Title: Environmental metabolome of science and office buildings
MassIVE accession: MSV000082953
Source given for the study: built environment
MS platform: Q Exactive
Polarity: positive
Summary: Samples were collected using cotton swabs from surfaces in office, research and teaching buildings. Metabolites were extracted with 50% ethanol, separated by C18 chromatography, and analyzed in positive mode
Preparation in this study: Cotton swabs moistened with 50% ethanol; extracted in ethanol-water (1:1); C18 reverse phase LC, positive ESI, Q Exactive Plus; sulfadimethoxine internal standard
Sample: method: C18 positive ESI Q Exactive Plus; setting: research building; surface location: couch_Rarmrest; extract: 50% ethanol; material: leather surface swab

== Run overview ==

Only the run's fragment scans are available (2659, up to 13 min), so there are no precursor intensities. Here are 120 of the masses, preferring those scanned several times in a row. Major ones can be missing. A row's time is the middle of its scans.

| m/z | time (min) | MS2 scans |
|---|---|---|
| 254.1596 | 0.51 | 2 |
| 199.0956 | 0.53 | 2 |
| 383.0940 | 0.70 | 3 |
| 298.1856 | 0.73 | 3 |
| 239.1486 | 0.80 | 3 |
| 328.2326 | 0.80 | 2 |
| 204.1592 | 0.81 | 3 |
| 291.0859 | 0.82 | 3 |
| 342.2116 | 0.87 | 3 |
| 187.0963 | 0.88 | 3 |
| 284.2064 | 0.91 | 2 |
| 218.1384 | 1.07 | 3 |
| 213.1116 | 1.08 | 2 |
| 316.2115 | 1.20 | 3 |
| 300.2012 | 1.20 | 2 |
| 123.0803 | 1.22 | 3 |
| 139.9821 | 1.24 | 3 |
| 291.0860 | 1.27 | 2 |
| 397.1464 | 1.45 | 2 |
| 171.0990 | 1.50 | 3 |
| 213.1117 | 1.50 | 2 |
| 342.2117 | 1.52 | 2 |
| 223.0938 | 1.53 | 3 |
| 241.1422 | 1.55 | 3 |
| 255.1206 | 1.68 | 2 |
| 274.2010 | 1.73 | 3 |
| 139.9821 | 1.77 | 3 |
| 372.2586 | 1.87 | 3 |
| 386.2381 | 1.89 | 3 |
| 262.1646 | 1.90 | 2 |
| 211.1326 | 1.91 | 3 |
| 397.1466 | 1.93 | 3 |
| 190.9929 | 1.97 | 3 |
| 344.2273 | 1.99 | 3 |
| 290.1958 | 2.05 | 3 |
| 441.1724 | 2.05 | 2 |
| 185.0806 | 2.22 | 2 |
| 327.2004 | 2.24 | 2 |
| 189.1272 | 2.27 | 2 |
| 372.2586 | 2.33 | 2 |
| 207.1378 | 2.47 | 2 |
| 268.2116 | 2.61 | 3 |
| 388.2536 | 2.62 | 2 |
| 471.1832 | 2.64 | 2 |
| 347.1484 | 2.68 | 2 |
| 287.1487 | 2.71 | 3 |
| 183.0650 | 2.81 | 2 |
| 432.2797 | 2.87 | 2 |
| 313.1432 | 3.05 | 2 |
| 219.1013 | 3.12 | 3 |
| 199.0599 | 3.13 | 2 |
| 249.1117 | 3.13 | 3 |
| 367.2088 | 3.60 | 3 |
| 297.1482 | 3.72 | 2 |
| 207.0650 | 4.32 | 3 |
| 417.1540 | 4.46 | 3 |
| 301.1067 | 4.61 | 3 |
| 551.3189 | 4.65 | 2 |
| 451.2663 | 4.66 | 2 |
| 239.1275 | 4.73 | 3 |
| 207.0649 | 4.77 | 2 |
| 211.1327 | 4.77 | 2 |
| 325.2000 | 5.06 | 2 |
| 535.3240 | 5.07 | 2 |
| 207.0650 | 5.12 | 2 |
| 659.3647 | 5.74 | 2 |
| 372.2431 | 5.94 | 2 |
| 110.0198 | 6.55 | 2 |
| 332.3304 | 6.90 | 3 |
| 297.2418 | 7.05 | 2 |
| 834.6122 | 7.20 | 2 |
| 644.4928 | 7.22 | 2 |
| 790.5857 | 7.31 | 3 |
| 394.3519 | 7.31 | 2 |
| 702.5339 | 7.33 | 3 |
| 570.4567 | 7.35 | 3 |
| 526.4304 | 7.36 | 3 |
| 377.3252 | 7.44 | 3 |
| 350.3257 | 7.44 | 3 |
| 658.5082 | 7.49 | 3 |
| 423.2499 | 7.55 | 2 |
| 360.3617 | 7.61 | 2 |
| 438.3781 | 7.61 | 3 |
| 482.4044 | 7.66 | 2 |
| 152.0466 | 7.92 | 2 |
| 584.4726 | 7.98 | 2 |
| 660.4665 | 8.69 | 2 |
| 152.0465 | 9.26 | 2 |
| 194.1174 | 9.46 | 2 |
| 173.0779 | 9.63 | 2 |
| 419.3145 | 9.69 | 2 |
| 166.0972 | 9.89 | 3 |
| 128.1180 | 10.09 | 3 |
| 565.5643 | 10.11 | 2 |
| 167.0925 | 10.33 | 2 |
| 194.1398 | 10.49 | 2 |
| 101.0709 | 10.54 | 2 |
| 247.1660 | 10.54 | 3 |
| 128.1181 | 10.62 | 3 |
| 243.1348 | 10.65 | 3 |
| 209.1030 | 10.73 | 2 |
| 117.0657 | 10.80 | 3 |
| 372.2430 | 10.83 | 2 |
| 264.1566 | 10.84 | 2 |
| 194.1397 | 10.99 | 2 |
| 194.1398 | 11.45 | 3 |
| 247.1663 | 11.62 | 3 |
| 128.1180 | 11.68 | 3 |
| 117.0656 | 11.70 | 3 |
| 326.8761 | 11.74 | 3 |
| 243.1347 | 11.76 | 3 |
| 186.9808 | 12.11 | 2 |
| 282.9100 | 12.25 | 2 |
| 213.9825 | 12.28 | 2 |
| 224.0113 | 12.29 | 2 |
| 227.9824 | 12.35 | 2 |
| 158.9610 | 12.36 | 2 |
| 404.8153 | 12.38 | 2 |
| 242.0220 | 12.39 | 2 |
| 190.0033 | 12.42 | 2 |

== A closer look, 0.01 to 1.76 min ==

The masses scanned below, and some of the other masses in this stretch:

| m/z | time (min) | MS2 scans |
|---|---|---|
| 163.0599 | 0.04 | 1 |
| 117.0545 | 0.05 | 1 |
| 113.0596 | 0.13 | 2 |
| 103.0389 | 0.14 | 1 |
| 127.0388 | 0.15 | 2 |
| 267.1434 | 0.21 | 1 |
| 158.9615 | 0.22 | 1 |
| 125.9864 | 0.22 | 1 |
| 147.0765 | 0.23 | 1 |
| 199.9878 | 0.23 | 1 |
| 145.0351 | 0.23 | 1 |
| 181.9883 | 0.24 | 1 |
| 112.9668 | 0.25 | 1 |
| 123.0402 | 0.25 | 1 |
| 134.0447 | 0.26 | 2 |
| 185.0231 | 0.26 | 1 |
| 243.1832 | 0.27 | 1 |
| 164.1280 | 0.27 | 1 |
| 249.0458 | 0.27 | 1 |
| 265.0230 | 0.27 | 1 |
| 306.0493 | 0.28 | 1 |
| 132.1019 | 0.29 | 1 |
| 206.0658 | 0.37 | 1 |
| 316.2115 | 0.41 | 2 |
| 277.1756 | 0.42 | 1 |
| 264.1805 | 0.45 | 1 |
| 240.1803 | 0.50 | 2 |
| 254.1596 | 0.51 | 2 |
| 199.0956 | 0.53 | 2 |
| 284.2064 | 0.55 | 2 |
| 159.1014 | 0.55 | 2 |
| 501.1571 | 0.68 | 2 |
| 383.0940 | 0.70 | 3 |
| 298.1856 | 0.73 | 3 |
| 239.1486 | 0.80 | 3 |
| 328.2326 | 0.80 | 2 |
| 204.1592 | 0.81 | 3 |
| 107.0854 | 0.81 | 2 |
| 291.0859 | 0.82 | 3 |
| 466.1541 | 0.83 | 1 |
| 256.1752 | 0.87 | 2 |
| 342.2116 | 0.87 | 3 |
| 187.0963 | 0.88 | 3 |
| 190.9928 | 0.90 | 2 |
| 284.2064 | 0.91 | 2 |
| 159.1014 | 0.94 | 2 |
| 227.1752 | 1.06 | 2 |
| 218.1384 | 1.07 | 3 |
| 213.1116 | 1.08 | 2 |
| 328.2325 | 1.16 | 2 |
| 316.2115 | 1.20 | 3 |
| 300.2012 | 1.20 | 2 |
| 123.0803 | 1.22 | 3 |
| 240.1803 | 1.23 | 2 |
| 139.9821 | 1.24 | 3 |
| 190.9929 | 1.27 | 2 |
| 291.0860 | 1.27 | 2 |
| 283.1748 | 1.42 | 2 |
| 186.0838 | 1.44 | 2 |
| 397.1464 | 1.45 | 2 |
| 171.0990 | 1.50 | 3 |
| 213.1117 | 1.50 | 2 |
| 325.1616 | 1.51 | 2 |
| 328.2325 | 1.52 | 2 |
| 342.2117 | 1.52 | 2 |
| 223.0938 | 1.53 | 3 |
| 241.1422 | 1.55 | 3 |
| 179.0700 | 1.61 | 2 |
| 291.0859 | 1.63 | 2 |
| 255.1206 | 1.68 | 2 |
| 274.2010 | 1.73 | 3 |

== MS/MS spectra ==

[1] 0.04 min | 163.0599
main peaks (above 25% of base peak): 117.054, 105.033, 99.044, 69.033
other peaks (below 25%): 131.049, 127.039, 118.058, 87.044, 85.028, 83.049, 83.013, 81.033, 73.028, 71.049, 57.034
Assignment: Ion formula C6H11O5+; adduct and structure open. (p = 0.99).
Peaks:
  69.033 = C4H5O+ (C2H6O4 lost)
  71.049 = C4H7O+ (C2H4O4 lost)
  73.028 = C3H5O2+ (C3H6O3 lost)
  81.033 = C5H5O+
  83.013 = C4H3O2+
  83.049 = C5H7O+ (CH4O4 lost)
  87.044 = C4H7O2+ (C2H4O3 lost)
  99.044 = C5H7O2+ (CH2O2 + H2O lost)
  117.054 = C5H9O3+ (CH2O2 lost)
  127.039 = C6H7O3+ (2 H2O lost)

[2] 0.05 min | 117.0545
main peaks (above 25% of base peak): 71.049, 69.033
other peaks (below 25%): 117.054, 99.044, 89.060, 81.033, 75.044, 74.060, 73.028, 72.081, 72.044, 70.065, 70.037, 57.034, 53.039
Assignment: Ion formula C5H9O3+; adduct and structure open. (p = 0.99).
Peaks:
  57.034 = C3H5O+ (C2H4O2 lost)
  69.033 = C4H5O+ (CH4O2 lost)
  71.049 = C4H7O+ (CH2O2 lost)
  73.028 = C3H5O2+ (C2H4O lost)
  75.044 = C3H7O2+ (C2H2O lost)
  81.033 = C5H5O+ (2 H2O lost)
  89.060 = C4H9O2+ (CO lost)
  99.044 = C5H7O2+ (H2O lost)
  117.054 = C5H9O3+ precursor

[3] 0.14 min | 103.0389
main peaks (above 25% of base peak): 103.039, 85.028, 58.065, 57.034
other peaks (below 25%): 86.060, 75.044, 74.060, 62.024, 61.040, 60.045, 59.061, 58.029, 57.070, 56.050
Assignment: Ion formula C4H7O3+; adduct and structure open. This ion alone may not settle the call. (p = 0.93).
Peaks:
  57.034 = C3H5O+ (CH2O2 lost)
  75.044 = C3H7O2+ (CO lost)
  85.028 = C4H5O2+ (H2O lost)
  103.039 = C4H7O3+ precursor

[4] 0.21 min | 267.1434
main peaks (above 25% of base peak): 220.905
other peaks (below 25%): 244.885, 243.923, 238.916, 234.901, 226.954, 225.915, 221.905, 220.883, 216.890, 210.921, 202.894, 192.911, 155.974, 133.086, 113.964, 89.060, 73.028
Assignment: Ion formula C11H23O7+; adduct and structure open. This scan alone may not settle the call. Some main peaks are unassigned, so the spectrum may be mixed.

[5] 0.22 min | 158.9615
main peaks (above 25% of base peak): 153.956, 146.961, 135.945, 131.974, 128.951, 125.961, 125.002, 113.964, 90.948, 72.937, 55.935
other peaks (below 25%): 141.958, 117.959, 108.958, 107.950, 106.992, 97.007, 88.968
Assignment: Reads as salt cluster ion. (p = 0.80)

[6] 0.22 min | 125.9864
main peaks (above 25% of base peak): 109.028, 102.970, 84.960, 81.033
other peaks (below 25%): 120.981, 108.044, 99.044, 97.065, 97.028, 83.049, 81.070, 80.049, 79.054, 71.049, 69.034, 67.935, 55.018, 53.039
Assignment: Reads as inorganic or metal-containing ion. This scan alone may not settle the call. (p = 0.78)

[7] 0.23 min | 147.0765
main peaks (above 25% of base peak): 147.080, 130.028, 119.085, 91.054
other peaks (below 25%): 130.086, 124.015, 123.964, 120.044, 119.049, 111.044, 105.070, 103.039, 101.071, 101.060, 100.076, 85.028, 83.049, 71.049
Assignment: Mass differences fit CH2O2 to 101.071. By mass alone: 103.039 C4H7O3+, 101.071 C4H9N2O+, 101.060 C5H9O2+, 100.076 C5H10NO+, 85.028 C4H5O2+, 83.049 C5H7O+, 71.049 C4H7O+. No formula scored well. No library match.

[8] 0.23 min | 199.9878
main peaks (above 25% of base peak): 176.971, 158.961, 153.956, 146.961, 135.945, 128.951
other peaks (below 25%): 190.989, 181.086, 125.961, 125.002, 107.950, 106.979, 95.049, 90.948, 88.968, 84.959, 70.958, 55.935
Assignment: Reads as inorganic or metal-containing ion. (p = 0.80)

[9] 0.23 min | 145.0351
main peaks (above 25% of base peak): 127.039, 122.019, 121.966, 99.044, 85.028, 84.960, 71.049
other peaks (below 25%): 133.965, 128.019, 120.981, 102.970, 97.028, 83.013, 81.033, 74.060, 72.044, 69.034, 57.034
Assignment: By mass alone: 99.044 C5H7O2+, 97.028 C5H5O2+, 85.028 C4H5O2+, 83.013 C4H3O2+, 74.060 C3H8NO+, 72.044 C3H6NO+, 71.049 C4H7O+, 69.034 C4H5O+. No formula scored well. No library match.

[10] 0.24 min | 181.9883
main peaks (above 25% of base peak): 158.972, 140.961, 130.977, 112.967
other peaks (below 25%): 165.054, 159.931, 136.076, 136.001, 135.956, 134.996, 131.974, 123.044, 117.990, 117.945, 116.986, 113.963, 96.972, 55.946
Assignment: Reads as inorganic or metal-containing ion. This scan alone may not settle the call. (p = 0.78)

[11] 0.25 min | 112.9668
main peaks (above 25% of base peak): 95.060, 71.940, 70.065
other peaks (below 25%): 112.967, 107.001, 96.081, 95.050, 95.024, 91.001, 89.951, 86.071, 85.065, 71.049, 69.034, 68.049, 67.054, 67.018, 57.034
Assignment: No formula scored well. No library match.

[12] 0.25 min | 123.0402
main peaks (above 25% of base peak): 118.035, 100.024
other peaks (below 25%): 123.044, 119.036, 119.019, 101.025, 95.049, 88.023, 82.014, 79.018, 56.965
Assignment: Probably not a sample metabolite as such: magnesium adduct ion, MgC4H7N2O+. (p = 0.92)

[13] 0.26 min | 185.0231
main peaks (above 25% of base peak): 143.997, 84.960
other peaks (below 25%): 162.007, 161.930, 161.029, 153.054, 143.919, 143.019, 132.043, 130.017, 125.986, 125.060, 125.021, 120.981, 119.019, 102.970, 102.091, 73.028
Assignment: Probably not a sample metabolite as such: calcium adduct ion, CaC5H9N2O3+. (p = 0.72)

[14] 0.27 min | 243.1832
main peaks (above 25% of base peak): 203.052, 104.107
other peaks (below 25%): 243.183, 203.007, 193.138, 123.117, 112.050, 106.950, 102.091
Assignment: By mass alone: 112.050 C4H6N3O+, 104.107 C5H14NO+, 102.091 C5H12NO+. Commonly read as 104.107 (choline), though other structures fit. No formula scored well. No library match.

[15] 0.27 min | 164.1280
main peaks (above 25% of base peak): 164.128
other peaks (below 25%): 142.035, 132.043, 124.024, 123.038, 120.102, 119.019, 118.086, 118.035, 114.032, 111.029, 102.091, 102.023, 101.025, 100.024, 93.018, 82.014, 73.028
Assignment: Ion formula probably C7H18NO3+.

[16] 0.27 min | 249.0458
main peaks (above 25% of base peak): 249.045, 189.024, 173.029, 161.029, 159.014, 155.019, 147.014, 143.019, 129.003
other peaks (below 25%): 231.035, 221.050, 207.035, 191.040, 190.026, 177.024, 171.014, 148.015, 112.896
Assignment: Mass differences fit CO to 221.050, C2H2O to 207.035, C2H4O2 to 189.024. No formula scored well. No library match.

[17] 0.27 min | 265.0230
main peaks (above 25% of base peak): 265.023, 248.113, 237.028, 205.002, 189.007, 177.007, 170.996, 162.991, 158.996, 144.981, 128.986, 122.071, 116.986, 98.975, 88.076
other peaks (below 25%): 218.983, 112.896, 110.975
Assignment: Probably not a sample metabolite as such: calcium adduct ion, CaC7H13O8+. (p = 0.97)

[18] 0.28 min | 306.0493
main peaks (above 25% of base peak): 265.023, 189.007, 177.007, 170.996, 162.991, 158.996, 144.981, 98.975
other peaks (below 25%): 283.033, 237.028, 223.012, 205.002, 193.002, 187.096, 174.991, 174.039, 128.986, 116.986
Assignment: Reads as metal adduct ion. (p = 0.81)

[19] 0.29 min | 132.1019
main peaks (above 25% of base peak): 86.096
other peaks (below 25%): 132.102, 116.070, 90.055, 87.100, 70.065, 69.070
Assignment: [M+H]+ of C6H13NO2; a weak lead is Leucine, CC(C)CC(N)C(=O)O or something close to it. (p = 0.69). Likely class: Carboxylic acids and derivatives.
Peaks:
  69.070 = C5H9+ (CH5NO2 lost)
  70.065 = C4H8N+ (C2H6O2 lost)
  86.096 = C5H12N+ (CH2O2 lost)
  90.055 = C3H8NO2+ (C3H6 lost)
  116.070 = C5H10NO2+ (CH4 lost)
  132.102 = C6H14NO2+ precursor

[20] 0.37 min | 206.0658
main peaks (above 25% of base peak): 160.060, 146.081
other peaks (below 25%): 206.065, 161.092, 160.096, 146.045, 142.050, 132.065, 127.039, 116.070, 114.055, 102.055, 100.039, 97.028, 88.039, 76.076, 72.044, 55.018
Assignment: C7H12NO6+; most likely C7H11NO6 as [M+H]+. No structure assigned. (p = 0.95). Likely class: Carboxylic acids and derivatives.
Chance of each structure for C7H11NO6 [M+H]+:
  2-[bis(carboxymethyl)amino]propanoic acid, CC(C(=O)O)N(CC(=O)O)CC(=O)O 21%
  N-(2-Carboxyethyl)iminodiacetic acid, O=C(O)CCN(CC(=O)O)CC(=O)O 10%
  something else 69%
Peaks:
  55.018 = C3H3O+ (C4H9NO5 lost)
  72.044 = C3H6NO+ (C4H6O5 lost)
  76.076 = C3H10NO+ (C4H2O5 lost)
  88.039 = C3H6NO2+ (C4H6O4 lost)
  97.028 = C5H5O2+ (C2H7NO4 lost)
  100.039 = C4H6NO2+ (C3H6O4 lost)
  102.055 = C4H8NO2+ (C3H4O4 lost)
  114.055 = C5H8NO2+ (C2H4O4 lost)
  116.070 = C5H10NO2+ (C2H2O4 lost)
  127.039 = C6H7O3+ (CH5NO3 lost)
  132.065 = C5H10NO3+ (C2H2O3 lost)
  142.050 = C6H8NO3+ (CH2O2 + H2O lost)
  146.045 = C5H8NO4+ (C2H4O2 lost)
  160.060 = C6H10NO4+ (CH2O2 lost)
  206.065 = C7H12NO6+ precursor

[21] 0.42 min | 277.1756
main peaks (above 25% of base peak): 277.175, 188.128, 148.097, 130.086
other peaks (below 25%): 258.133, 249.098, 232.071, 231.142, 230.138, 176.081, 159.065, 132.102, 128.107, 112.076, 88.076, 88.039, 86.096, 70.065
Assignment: C12H25N2O5+; most likely C12H24N2O5 as [M+H]+. No structure assigned. (p = 0.76). Likely class: Carboxylic acids and derivatives.
Peaks:
  70.065 = C4H8N+
  86.096 = C5H12N+ (C7H13NO5 lost)
  88.039 = C3H6NO2+ (C9H19NO3 lost)
  88.076 = C4H10NO+ (C8H15NO4 lost)
  112.076 = C6H10NO+ (C6H15NO4 lost)
  128.107 = C7H14NO+ (C5H11NO4 lost)
  130.086 = C6H12NO2+ (C6H13NO3 lost)
  132.102 = C6H14NO2+ (C6H11NO3 lost)
  148.097 = C6H14NO3+ (C6H11NO2 lost)
  159.065 = C7H11O4+ (C5H14N2O lost)
  188.128 = C9H18NO3+ (C3H7NO2 lost)
  230.138 = C11H20NO4+ (CH5NO lost)
  277.175 = C12H25N2O5+ precursor

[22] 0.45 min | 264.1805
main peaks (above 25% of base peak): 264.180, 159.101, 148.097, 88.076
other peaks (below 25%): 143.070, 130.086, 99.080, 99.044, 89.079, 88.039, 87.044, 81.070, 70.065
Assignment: Ion formula probably C12H26NO5+. (p = 0.83).
Peaks:
  88.076 = C4H10NO+ (C8H16O4 lost)
  130.086 = C6H12NO2+ (C6H14O3 lost)
  148.097 = C6H14NO3+ (C6H12O2 lost)
  159.101 = C8H15O3+ (C4H11NO2 lost)
  264.180 = C12H26NO5+ precursor

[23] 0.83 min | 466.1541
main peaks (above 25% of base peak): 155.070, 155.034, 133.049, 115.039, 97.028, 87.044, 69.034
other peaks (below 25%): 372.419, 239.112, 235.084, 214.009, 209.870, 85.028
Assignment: C18H28NO13+; most likely C18H24O13 as [M+NH4]+. No structure assigned. (p = 0.95).
Chance of each structure for C18H24O13 [M+NH4]+:
  O=C(OC1OC(COC2OCC(O)(CO)C2O)C(O)C(O)C1O)c1ccc(O)c(O)c1 13%
  O=C(O)c1ccc(O)c(OC2OC(COC3OCC(O)(CO)C3O)C(O)C(O)C2O)c1 (in silico) 4%
  O=C(O)c1ccc(OC2OC(COC3OCC(O)(CO)C3O)C(O)C(O)C2O)c(O)c1 (in silico) 4%
  something else 79%
Peaks:
  69.034 = C4H5O+
  85.028 = C4H5O2+
  87.044 = C4H7O2+
  97.028 = C5H5O2+
  115.039 = C5H7O3+
  133.049 = C5H9O4+
  155.034 = C7H7O4+
  155.070 = C8H11O3+
  235.084 = C12H13NO4+•
  239.112 = C9H19O7+

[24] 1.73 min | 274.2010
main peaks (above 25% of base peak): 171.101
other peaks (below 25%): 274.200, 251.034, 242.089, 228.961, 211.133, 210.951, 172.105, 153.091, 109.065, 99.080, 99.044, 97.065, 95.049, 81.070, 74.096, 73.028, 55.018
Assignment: C14H28NO4+; most likely C14H24O4 as [M+NH4]+. No structure assigned. (p = 0.96).
Peaks:
  55.018 = C3H3O+
  73.028 = C3H5O2+
  81.070 = C6H9+ (C8H19NO4 lost)
  95.049 = C6H7O+
  97.065 = C6H9O+ (C8H19NO3 lost)
  99.044 = C5H7O2+ (C9H21NO2 lost)
  99.080 = C6H11O+ (C8H17NO3 lost)
  109.065 = C7H9O+
  171.101 = C9H15O3+ (C5H13NO lost)
  211.133 = C12H19O3+
  274.200 = C14H28NO4+ precursor

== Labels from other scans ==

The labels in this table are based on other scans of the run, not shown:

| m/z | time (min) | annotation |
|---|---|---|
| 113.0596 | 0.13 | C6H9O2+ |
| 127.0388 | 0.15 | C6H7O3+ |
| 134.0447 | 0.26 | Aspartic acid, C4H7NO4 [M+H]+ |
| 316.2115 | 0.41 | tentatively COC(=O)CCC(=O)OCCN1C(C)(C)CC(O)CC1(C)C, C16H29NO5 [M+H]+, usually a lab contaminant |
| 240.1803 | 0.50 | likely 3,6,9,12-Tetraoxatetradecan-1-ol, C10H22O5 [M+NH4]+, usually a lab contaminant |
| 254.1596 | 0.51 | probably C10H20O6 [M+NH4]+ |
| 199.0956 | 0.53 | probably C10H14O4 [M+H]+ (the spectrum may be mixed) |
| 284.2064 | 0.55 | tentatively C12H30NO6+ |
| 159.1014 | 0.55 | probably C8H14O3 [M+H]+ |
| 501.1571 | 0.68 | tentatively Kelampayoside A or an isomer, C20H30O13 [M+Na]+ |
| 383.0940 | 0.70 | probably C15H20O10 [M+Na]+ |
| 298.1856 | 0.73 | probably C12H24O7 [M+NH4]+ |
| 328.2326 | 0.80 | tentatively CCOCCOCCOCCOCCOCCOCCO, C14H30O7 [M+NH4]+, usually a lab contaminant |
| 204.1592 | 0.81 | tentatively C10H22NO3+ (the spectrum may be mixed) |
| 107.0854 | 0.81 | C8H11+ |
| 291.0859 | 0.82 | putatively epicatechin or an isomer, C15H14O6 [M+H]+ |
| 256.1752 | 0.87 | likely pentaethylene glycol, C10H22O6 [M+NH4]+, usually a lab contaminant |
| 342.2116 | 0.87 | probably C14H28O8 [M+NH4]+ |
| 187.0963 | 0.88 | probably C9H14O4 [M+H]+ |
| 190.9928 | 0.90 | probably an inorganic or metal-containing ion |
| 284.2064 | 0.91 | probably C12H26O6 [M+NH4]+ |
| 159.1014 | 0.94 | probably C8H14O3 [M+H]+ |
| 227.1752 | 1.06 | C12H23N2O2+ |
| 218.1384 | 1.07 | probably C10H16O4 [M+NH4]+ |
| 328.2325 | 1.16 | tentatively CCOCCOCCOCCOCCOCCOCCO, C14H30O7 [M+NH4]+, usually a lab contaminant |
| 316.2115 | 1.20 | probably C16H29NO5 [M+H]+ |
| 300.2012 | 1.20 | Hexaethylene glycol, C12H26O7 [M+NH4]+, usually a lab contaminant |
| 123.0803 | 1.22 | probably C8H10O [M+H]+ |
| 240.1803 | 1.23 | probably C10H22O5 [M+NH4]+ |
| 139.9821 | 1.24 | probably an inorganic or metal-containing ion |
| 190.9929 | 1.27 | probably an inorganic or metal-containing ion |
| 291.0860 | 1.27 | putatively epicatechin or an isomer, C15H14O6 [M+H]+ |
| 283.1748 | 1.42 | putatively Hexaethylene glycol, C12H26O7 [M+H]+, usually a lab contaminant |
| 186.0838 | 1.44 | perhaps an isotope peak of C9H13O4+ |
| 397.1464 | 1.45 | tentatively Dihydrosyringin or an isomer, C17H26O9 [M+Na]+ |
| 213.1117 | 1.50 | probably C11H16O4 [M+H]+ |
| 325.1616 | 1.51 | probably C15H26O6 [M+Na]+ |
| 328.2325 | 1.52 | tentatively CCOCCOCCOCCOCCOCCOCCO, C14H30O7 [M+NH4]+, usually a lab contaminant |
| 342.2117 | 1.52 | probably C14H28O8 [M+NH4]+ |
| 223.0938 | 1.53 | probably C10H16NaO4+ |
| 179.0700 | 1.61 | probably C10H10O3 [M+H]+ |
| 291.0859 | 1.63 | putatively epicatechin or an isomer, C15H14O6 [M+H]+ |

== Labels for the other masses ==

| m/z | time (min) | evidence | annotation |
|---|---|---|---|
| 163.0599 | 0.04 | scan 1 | C6H11O5+ |
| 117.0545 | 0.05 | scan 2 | C5H9O3+ |
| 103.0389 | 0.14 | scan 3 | probably C4H7O3+ |
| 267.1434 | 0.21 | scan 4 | probably C11H23O7+ (the spectrum may be mixed) |
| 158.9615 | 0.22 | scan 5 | probably a salt cluster ion |
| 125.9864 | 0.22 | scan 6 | probably an inorganic or metal-containing ion |
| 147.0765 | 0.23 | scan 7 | unknown |
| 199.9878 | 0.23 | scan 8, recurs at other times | probably an inorganic or metal-containing ion (perhaps background, or a peak's tail) |
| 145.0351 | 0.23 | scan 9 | unknown |
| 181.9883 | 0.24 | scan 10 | probably an inorganic or metal-containing ion |
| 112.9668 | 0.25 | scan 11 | unknown |
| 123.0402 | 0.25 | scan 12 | probably a magnesium adduct ion |
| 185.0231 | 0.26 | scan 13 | probably a calcium adduct ion |
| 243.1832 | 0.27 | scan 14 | unknown |
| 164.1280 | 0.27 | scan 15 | tentatively C7H18NO3+ |
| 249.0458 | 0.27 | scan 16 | unknown |
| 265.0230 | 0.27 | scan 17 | probably a calcium adduct ion |
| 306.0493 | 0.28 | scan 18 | probably a metal adduct ion |
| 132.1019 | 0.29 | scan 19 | tentatively Leucine or an isomer, C6H13NO2 [M+H]+ |
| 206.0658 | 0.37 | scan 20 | probably C7H11NO6 [M+H]+ |
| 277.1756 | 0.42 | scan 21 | probably C12H24N2O5 [M+H]+ |
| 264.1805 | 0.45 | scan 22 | tentatively C12H26NO5+ |
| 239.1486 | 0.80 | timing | probably [M+H]+ of the molecule that gives 256.1752 (likely pentaethylene glycol), usually a lab contaminant |
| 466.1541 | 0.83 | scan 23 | probably C18H24O13 [M+NH4]+ |
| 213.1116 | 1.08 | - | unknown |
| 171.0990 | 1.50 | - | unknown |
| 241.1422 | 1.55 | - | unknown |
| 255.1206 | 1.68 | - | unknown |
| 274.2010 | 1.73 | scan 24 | probably C14H24O4 [M+NH4]+ |

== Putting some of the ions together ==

- At 0.87 min, 2 masses probably come from one molecule, likely pentaethylene glycol (C10H22O6), usually a lab contaminant: 256.1752 [M+NH4]+ and 239.1486 [M+H]+.